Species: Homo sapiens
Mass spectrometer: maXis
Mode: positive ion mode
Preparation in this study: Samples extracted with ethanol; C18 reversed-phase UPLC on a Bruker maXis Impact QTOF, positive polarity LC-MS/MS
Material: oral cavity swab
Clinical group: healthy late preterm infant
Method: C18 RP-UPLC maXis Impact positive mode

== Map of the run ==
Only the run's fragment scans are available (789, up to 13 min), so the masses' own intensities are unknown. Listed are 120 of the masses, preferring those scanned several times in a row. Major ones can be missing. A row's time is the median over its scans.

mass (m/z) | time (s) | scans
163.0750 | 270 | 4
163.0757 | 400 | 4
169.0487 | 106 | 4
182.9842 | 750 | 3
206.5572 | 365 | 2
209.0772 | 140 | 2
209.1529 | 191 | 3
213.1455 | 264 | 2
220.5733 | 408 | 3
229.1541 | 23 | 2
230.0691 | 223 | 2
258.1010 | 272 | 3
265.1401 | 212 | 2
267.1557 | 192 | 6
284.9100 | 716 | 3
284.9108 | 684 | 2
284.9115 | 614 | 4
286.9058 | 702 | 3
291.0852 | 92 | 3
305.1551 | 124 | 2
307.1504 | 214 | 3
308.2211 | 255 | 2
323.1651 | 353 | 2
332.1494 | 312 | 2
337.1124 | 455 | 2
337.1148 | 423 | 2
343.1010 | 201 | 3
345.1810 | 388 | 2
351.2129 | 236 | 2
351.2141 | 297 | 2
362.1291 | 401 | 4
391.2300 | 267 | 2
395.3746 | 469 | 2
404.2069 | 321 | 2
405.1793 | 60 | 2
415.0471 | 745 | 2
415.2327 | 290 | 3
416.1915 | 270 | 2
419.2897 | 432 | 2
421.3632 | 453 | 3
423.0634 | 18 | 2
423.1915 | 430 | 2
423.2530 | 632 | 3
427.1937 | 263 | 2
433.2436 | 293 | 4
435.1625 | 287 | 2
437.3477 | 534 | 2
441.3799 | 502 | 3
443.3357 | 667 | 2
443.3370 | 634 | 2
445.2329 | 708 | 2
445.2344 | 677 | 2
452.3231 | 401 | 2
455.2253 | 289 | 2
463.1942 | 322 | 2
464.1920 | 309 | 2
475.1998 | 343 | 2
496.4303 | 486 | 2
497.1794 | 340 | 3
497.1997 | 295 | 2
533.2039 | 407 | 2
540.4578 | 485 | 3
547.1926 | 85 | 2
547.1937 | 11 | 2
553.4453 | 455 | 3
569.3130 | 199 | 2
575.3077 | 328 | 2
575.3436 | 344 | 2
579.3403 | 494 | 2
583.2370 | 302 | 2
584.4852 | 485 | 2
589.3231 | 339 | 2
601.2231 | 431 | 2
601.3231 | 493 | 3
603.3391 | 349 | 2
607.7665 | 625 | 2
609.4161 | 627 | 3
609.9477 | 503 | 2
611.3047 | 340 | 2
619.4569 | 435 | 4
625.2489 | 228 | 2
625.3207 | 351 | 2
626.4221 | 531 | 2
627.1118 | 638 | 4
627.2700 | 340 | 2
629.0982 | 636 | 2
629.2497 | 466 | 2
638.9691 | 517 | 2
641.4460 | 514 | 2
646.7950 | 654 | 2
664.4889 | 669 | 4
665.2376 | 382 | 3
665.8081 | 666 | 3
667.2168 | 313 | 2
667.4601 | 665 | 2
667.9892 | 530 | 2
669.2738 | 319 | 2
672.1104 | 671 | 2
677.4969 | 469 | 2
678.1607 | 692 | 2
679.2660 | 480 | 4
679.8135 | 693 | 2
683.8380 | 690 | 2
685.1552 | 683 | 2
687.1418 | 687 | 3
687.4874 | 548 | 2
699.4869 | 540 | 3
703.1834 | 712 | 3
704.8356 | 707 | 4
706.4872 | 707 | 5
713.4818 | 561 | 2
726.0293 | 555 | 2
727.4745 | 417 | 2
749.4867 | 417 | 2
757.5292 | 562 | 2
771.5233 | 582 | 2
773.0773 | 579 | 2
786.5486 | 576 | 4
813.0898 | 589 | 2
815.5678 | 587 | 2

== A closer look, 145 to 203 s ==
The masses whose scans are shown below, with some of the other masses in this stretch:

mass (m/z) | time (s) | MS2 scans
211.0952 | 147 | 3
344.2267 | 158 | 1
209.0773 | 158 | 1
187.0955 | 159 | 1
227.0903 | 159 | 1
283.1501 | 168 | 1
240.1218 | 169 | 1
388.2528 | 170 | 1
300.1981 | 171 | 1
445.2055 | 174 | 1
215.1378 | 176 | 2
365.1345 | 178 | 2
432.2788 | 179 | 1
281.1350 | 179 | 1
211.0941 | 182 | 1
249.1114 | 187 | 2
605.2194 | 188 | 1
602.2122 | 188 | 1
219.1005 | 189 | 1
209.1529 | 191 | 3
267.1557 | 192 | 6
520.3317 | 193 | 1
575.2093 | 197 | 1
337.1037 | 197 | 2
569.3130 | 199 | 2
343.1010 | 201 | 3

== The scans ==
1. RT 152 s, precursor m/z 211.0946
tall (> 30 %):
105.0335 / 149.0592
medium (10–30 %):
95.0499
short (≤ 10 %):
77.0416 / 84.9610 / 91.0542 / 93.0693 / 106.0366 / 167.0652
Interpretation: [M+H]+ of C11H14O4; best candidate, uncertain: 2-(2-Hydroxyethoxy)ethyl benzoate, O=C(OCCOCCO)c1ccccc1. Estimated probability 0.55.
Candidates for C11H14O4 [M+H]+, with the chance of each: 2-(2-Hydroxyethoxy)ethyl benzoate, O=C(OCCOCCO)c1ccccc1: 0.55; none of these: 0.45

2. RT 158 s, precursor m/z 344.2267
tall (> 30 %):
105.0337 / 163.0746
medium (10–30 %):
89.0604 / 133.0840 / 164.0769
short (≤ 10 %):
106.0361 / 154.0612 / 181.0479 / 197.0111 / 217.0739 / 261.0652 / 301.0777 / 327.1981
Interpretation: [M+NH4]+ of C14H30O8, probably heptaethylene glycol, OCCOCCOCCOCCOCCOCCOCCO. Estimated probability 0.87.
Candidates for C14H30O8 [M+NH4]+, with the chance of each: heptaethylene glycol, OCCOCCOCCOCCOCCOCCOCCO: 0.87; none of these: 0.13

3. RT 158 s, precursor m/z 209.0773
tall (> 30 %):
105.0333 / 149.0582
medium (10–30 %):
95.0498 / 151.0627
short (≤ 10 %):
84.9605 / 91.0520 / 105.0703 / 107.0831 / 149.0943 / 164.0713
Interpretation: Ion C9H14NaO4+, likely [M+Na]+ of C9H14O4; structure open. This ion alone may not settle the call. Estimated probability 0.87.

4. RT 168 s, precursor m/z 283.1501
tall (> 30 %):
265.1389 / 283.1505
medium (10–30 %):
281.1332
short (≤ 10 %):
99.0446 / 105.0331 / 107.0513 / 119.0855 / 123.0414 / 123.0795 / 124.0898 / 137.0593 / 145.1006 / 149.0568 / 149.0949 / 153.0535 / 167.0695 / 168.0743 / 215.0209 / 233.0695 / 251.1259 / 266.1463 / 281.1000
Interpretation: Formula candidates: C10H23N2O7+, score 0.27. Mass differences fit H2O to 265.1389.

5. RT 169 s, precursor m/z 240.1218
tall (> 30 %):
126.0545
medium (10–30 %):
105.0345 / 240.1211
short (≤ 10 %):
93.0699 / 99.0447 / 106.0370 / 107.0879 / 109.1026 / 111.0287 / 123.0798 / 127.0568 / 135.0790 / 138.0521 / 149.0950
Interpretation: Ion C12H18NO4+, likely [M+H]+ of C12H17NO4; structure open. Estimated probability 0.73.

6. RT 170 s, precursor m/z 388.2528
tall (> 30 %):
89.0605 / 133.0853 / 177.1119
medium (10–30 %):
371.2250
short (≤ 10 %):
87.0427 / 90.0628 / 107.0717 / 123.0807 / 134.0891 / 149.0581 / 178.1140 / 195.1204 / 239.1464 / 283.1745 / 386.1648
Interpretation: [M+NH4]+ of C16H34O9, probably Octaethylene glycol, OCCOCCOCCOCCOCCOCCOCCOCCO. Estimated probability 0.88.
Candidates for C16H34O9 [M+NH4]+, with the chance of each: Octaethylene glycol, OCCOCCOCCOCCOCCOCCOCCOCCO: 0.88; none of these: 0.12

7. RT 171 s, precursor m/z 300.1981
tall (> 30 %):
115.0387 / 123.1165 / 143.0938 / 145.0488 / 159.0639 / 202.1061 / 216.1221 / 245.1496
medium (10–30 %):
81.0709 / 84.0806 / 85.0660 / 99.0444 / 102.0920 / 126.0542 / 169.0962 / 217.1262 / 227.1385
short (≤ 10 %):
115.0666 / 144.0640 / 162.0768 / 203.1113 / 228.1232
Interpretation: By mass alone: 84.0806 C5H10N+, 81.0709 C6H9+. Often a marker: 84.0806 (lysine or pipecolate immonium); isomers are possible.

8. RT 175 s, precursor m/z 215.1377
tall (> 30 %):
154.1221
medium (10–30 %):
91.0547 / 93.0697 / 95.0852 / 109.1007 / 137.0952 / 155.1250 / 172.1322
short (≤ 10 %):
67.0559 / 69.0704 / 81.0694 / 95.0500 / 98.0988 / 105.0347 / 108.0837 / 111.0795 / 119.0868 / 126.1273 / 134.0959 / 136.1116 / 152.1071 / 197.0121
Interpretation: [M+H]+ of C10H18N2O3; best candidate, uncertain: Dethiobiotin, CC1NC(=O)NC1CCCCCC(=O)O. A better scan would help confirm this. Estimated probability 0.54.
Candidates for C10H18N2O3 [M+H]+, with the chance of each: Dethiobiotin, CC1NC(=O)NC1CCCCCC(=O)O: 0.54; none of these: 0.46

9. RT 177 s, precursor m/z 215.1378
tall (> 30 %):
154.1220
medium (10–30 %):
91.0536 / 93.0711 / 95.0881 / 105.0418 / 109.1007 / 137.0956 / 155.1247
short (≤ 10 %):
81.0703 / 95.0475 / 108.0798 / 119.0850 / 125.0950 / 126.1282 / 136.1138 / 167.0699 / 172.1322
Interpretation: Ion C10H19N2O3+, likely [M+H]+ of C10H18N2O3; structure open. A better scan would help confirm this. Estimated probability 0.83.
Candidates for C10H18N2O3 [M+H]+, with the chance of each: Dethiobiotin, CC1NC(=O)NC1CCCCCC(=O)O: 0.32; 2-[1-[(carbamoylamino)methyl]cyclohexyl]acetic acid, NC(=O)NCC1(CC(=O)O)CCCCC1: 0.03; none of these: 0.65

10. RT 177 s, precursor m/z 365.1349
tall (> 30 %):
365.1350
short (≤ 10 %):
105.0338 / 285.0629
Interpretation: Composition C20H22NaO5+; not identified further. This ion alone may not settle the call.

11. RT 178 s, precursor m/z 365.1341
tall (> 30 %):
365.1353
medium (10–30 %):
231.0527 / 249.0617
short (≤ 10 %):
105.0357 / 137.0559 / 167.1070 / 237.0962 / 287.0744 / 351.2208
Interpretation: Composition C20H22NaO5+; not identified further. This ion alone may not settle the call.

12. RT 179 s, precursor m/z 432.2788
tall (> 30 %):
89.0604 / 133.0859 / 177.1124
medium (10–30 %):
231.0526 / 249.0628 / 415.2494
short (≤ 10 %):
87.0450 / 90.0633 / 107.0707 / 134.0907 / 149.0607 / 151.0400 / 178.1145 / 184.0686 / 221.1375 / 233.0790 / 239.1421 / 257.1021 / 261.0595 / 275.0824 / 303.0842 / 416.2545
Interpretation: [M+NH4]+ of C18H38O10, probably Nonaethylene glycol, OCCOCCOCCOCCOCCOCCOCCOCCOCCO. Estimated probability 0.84.
Candidates for C18H38O10 [M+NH4]+, with the chance of each: Nonaethylene glycol, OCCOCCOCCOCCOCCOCCOCCOCCOCCO: 0.84; none of these: 0.16

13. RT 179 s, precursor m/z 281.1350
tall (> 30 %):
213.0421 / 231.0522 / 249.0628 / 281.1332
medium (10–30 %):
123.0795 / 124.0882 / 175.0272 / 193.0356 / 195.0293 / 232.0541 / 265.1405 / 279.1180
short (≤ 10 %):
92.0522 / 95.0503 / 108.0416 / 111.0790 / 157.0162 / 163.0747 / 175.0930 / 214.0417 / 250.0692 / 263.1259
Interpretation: No confident match or formula.

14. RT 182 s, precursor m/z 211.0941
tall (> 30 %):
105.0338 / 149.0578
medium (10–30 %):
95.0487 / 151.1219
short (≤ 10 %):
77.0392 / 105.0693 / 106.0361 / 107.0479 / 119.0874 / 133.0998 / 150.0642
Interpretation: Peaks explained: 149.0578 C9H9O2+, 105.0338 C7H5O+, 95.0487 C6H7O+. [M+H]+ of C11H14O4, probably 2-(2-Hydroxyethoxy)ethyl benzoate, O=C(OCCOCCO)c1ccccc1. Estimated probability 0.74.
Candidates for C11H14O4 [M+H]+, with the chance of each: 2-(2-Hydroxyethoxy)ethyl benzoate, O=C(OCCOCCO)c1ccccc1: 0.74; none of these: 0.26

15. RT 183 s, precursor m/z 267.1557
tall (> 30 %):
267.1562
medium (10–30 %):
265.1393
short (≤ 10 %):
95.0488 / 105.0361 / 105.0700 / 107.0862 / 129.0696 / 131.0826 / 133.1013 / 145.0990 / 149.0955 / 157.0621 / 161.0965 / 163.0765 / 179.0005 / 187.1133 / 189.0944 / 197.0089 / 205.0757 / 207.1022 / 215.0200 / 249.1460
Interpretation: Mass differences fit H2O to 249.1460. By mass alone: 107.0862 C8H11+.

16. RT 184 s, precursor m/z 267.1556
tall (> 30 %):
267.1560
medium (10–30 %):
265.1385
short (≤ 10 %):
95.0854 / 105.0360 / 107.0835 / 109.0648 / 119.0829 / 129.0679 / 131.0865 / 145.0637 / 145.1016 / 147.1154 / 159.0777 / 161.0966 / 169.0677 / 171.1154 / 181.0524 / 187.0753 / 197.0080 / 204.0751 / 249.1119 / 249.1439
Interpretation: Mass differences fit H2O to 249.1439. By mass alone: 145.1016 C11H13+.

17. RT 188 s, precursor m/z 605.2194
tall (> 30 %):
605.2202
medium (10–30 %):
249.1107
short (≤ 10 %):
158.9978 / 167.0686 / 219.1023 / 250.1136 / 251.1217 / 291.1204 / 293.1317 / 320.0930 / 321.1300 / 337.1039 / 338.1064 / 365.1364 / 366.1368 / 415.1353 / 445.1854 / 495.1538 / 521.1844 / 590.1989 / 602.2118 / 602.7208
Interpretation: Tentatively COc1cc(C2c3c(cc(OC)c(OC)c3O)CC(CO)C2COC2OC(CO)C(O)C(O)C2O)cc(OC)c1O or a related isomer (C28H38O13, [M+Na]+). Estimated probability 0.52.

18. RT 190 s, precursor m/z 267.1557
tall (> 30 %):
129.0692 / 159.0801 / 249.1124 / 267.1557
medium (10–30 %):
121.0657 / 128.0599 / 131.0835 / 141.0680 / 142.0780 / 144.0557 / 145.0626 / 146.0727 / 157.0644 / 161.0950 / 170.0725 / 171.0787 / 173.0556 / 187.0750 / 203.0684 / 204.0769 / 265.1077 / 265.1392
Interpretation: Tentative composition C13H24NaO4+. A better scan would help confirm this.

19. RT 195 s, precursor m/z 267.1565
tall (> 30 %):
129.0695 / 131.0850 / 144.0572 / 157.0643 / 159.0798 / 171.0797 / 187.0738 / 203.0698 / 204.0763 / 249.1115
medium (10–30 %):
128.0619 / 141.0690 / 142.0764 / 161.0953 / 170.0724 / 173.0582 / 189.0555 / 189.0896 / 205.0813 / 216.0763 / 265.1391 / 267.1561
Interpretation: Tentative composition C15H23O4+. A better scan would help confirm this. Some main peaks are unassigned, so the spectrum may be mixed.

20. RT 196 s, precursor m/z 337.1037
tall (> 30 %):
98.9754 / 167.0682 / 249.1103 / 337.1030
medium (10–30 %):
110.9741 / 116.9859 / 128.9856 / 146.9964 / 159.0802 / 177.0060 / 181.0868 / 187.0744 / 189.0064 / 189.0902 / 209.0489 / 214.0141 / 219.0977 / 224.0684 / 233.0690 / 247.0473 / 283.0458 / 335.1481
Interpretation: Reads as calcium adduct ion (CaC11H23NO8+). Estimated probability 0.63.

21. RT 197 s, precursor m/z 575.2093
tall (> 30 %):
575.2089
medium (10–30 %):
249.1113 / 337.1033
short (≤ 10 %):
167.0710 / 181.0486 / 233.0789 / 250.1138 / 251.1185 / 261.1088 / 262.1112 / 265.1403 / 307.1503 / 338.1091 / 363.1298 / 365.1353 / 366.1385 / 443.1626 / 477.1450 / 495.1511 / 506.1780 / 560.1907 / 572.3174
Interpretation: Peaks explained: 365.1353 C20H22NaO5+, 337.1033 C18H18NaO5+, 261.1088 C13H18NaO4+. Likely Lyoniside, COc1cc(C2c3c(cc(OC)c(O)c3OC)CC(CO)C2COC2OCC(O)C(O)C2O)cc(OC)c1O or a close isomer (C27H36O12, [M+Na]+). Estimated probability 0.87.
Candidates for C27H36O12 [M+Na]+, with the chance of each: Lyoniside, COc1cc(C2c3c(cc(OC)c(O)c3OC)CC(CO)C2COC2OCC(O)C(O)C2O)cc(OC)c1O: 0.42; none of these: 0.58

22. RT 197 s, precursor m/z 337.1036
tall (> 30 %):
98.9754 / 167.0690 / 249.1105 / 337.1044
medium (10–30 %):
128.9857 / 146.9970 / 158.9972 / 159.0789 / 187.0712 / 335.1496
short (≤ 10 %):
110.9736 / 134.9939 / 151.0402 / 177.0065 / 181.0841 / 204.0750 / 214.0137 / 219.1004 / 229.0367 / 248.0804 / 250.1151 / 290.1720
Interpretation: Reads as calcium adduct ion (CaC11H23NO8+). Estimated probability 0.63.

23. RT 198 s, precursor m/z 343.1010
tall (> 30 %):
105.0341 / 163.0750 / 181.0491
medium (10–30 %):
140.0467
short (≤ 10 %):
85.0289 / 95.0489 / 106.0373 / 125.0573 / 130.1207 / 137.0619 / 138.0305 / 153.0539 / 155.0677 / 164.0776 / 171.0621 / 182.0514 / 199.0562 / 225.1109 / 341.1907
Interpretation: Tentatively COc1cc(C(=O)OCC2OC(O)C(O)C(O)C2O)cc(OC)c1O or a related isomer (C15H20O10, [M+H-H2O]+). Estimated probability 0.51.
Candidates for C15H20O10 [M+H-H2O]+, with the chance of each: COc1cc(C(=O)OCC2OC(O)C(O)C(O)C2O)cc(OC)c1O: 0.42; Benzoic acid + 1O, 2MeO, O-Hex, COc1cc(C(=O)OC2OC(CO)C(O)C(O)C2O)cc(OC)c1O: 0.08; COc1cc(C(=O)OC2C(O)OC(CO)C(O)C2O)cc(OC)c1O: 0.03; COc1cc(C(=O)OC2C(O)C(O)OC(CO)C2O)cc(OC)c1O (in silico): 0.03; none of these: 0.44

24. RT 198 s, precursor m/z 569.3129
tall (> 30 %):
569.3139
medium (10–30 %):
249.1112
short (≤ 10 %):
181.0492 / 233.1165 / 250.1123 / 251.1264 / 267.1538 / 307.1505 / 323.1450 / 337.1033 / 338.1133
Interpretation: [M+Na]+ of C24H50O13, probably dodecaethylene glycol, OCCOCCOCCOCCOCCOCCOCCOCCOCCOCCOCCOCCO. This ion alone may not settle the call. Estimated probability 0.76.

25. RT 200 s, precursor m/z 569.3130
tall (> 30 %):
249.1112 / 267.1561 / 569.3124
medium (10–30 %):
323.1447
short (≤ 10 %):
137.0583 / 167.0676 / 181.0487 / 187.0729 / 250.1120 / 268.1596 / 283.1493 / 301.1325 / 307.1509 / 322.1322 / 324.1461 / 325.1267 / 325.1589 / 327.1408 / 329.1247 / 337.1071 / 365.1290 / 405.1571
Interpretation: Likely dodecaethylene glycol, OCCOCCOCCOCCOCCOCCOCCOCCOCCOCCOCCOCCO or a close isomer (C24H50O13, [M+Na]+). This ion alone may not settle the call. Estimated probability 0.71.

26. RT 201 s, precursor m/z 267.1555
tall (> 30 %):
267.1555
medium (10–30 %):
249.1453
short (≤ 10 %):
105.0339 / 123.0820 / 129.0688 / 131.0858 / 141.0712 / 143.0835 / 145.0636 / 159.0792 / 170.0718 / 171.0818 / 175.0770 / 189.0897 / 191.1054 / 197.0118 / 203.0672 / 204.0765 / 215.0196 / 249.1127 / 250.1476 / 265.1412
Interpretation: Ion C13H24NaO4+, likely [M+Na]+ of C13H24O4; structure open. Estimated probability 0.80.
Candidates for C13H24O4 [M+Na]+, with the chance of each: Brassylic acid, O=C(O)CCCCCCCCCCCC(=O)O: 0.27; none of these: 0.73

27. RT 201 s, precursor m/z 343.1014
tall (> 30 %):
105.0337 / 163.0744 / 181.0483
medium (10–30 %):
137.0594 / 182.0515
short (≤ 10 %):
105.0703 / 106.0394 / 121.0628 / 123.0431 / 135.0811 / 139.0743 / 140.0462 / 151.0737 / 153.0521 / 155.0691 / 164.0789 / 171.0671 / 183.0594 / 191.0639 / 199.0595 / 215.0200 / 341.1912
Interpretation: Assigned product ions: 181.0483 C9H9O4+, 163.0744 C10H11O2+, 105.0337 C7H5O+. Tentatively COc1cc(C(=O)OCC2OC(O)C(O)C(O)C2O)cc(OC)c1O or a related isomer (C15H20O10, [M+H-H2O]+). Estimated probability 0.51.
Candidates for C15H20O10 [M+H-H2O]+, with the chance of each: COc1cc(C(=O)OCC2OC(O)C(O)C(O)C2O)cc(OC)c1O: 0.42; Benzoic acid + 1O, 2MeO, O-Hex, COc1cc(C(=O)OC2OC(CO)C(O)C(O)C2O)cc(OC)c1O: 0.08; COc1cc(C(=O)OC2C(O)OC(CO)C(O)C2O)cc(OC)c1O: 0.03; COc1cc(C(=O)OC2C(O)C(O)OC(CO)C2O)cc(OC)c1O (in silico): 0.03; none of these: 0.44

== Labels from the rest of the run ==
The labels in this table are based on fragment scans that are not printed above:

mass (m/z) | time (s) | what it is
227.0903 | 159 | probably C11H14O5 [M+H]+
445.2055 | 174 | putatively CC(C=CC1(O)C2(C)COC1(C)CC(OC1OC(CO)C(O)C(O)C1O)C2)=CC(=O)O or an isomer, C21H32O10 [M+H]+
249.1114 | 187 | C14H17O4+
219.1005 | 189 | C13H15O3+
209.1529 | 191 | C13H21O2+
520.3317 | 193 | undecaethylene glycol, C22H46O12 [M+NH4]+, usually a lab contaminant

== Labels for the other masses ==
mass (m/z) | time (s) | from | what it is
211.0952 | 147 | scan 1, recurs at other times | tentatively 2-(2-Hydroxyethoxy)ethyl benzoate, C11H14O4 [M+H]+, usually a lab contaminant (perhaps background, or a peak's tail)
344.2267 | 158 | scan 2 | likely heptaethylene glycol, C14H30O8 [M+NH4]+, usually a lab contaminant
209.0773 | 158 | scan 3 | probably C9H14O4 [M+Na]+
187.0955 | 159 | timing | probably [M+H]+ of the molecule that gives 209.0773 (C9H14O4)
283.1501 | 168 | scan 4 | not assigned
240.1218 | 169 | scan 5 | probably C12H17NO4 [M+H]+
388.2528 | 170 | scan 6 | likely Octaethylene glycol, C16H34O9 [M+NH4]+, usually a lab contaminant
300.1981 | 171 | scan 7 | not assigned
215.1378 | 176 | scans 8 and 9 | tentatively Dethiobiotin, C10H18N2O3 [M+H]+
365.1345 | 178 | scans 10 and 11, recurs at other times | probably C20H22NaO5+ (perhaps background, or a peak's tail)
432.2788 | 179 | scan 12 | likely Nonaethylene glycol, C18H38O10 [M+NH4]+, usually a lab contaminant
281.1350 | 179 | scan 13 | not assigned
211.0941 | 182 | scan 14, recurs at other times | likely 2-(2-Hydroxyethoxy)ethyl benzoate, C11H14O4 [M+H]+, usually a lab contaminant (perhaps background, or a peak's tail)
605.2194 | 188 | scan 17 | tentatively COc1cc(C2c3c(cc(OC)c(OC)c3O)CC(CO)C2COC2OC(CO)C(O)C(O)C2O)cc(OC)c1O or an isomer, C28H38O13 [M+Na]+
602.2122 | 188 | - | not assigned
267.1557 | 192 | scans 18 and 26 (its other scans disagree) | probably C13H24O4 [M+Na]+
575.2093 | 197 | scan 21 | likely Lyoniside or an isomer, C27H36O12 [M+Na]+
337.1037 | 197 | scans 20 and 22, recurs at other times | probably a calcium adduct ion (perhaps background, or a peak's tail)
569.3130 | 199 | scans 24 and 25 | likely dodecaethylene glycol, C24H50O13 [M+Na]+, usually a lab contaminant
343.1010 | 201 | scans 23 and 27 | tentatively COc1cc(C(=O)OCC2OC(O)C(O)C(O)C2O)cc(OC)c1O or an isomer, C15H20O10 [M+H-H2O]+

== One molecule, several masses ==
- At 158 s, 2 masses probably come from one molecule, C9H14O4: 209.0773 [M+Na]+ and 187.0955 [M+H]+.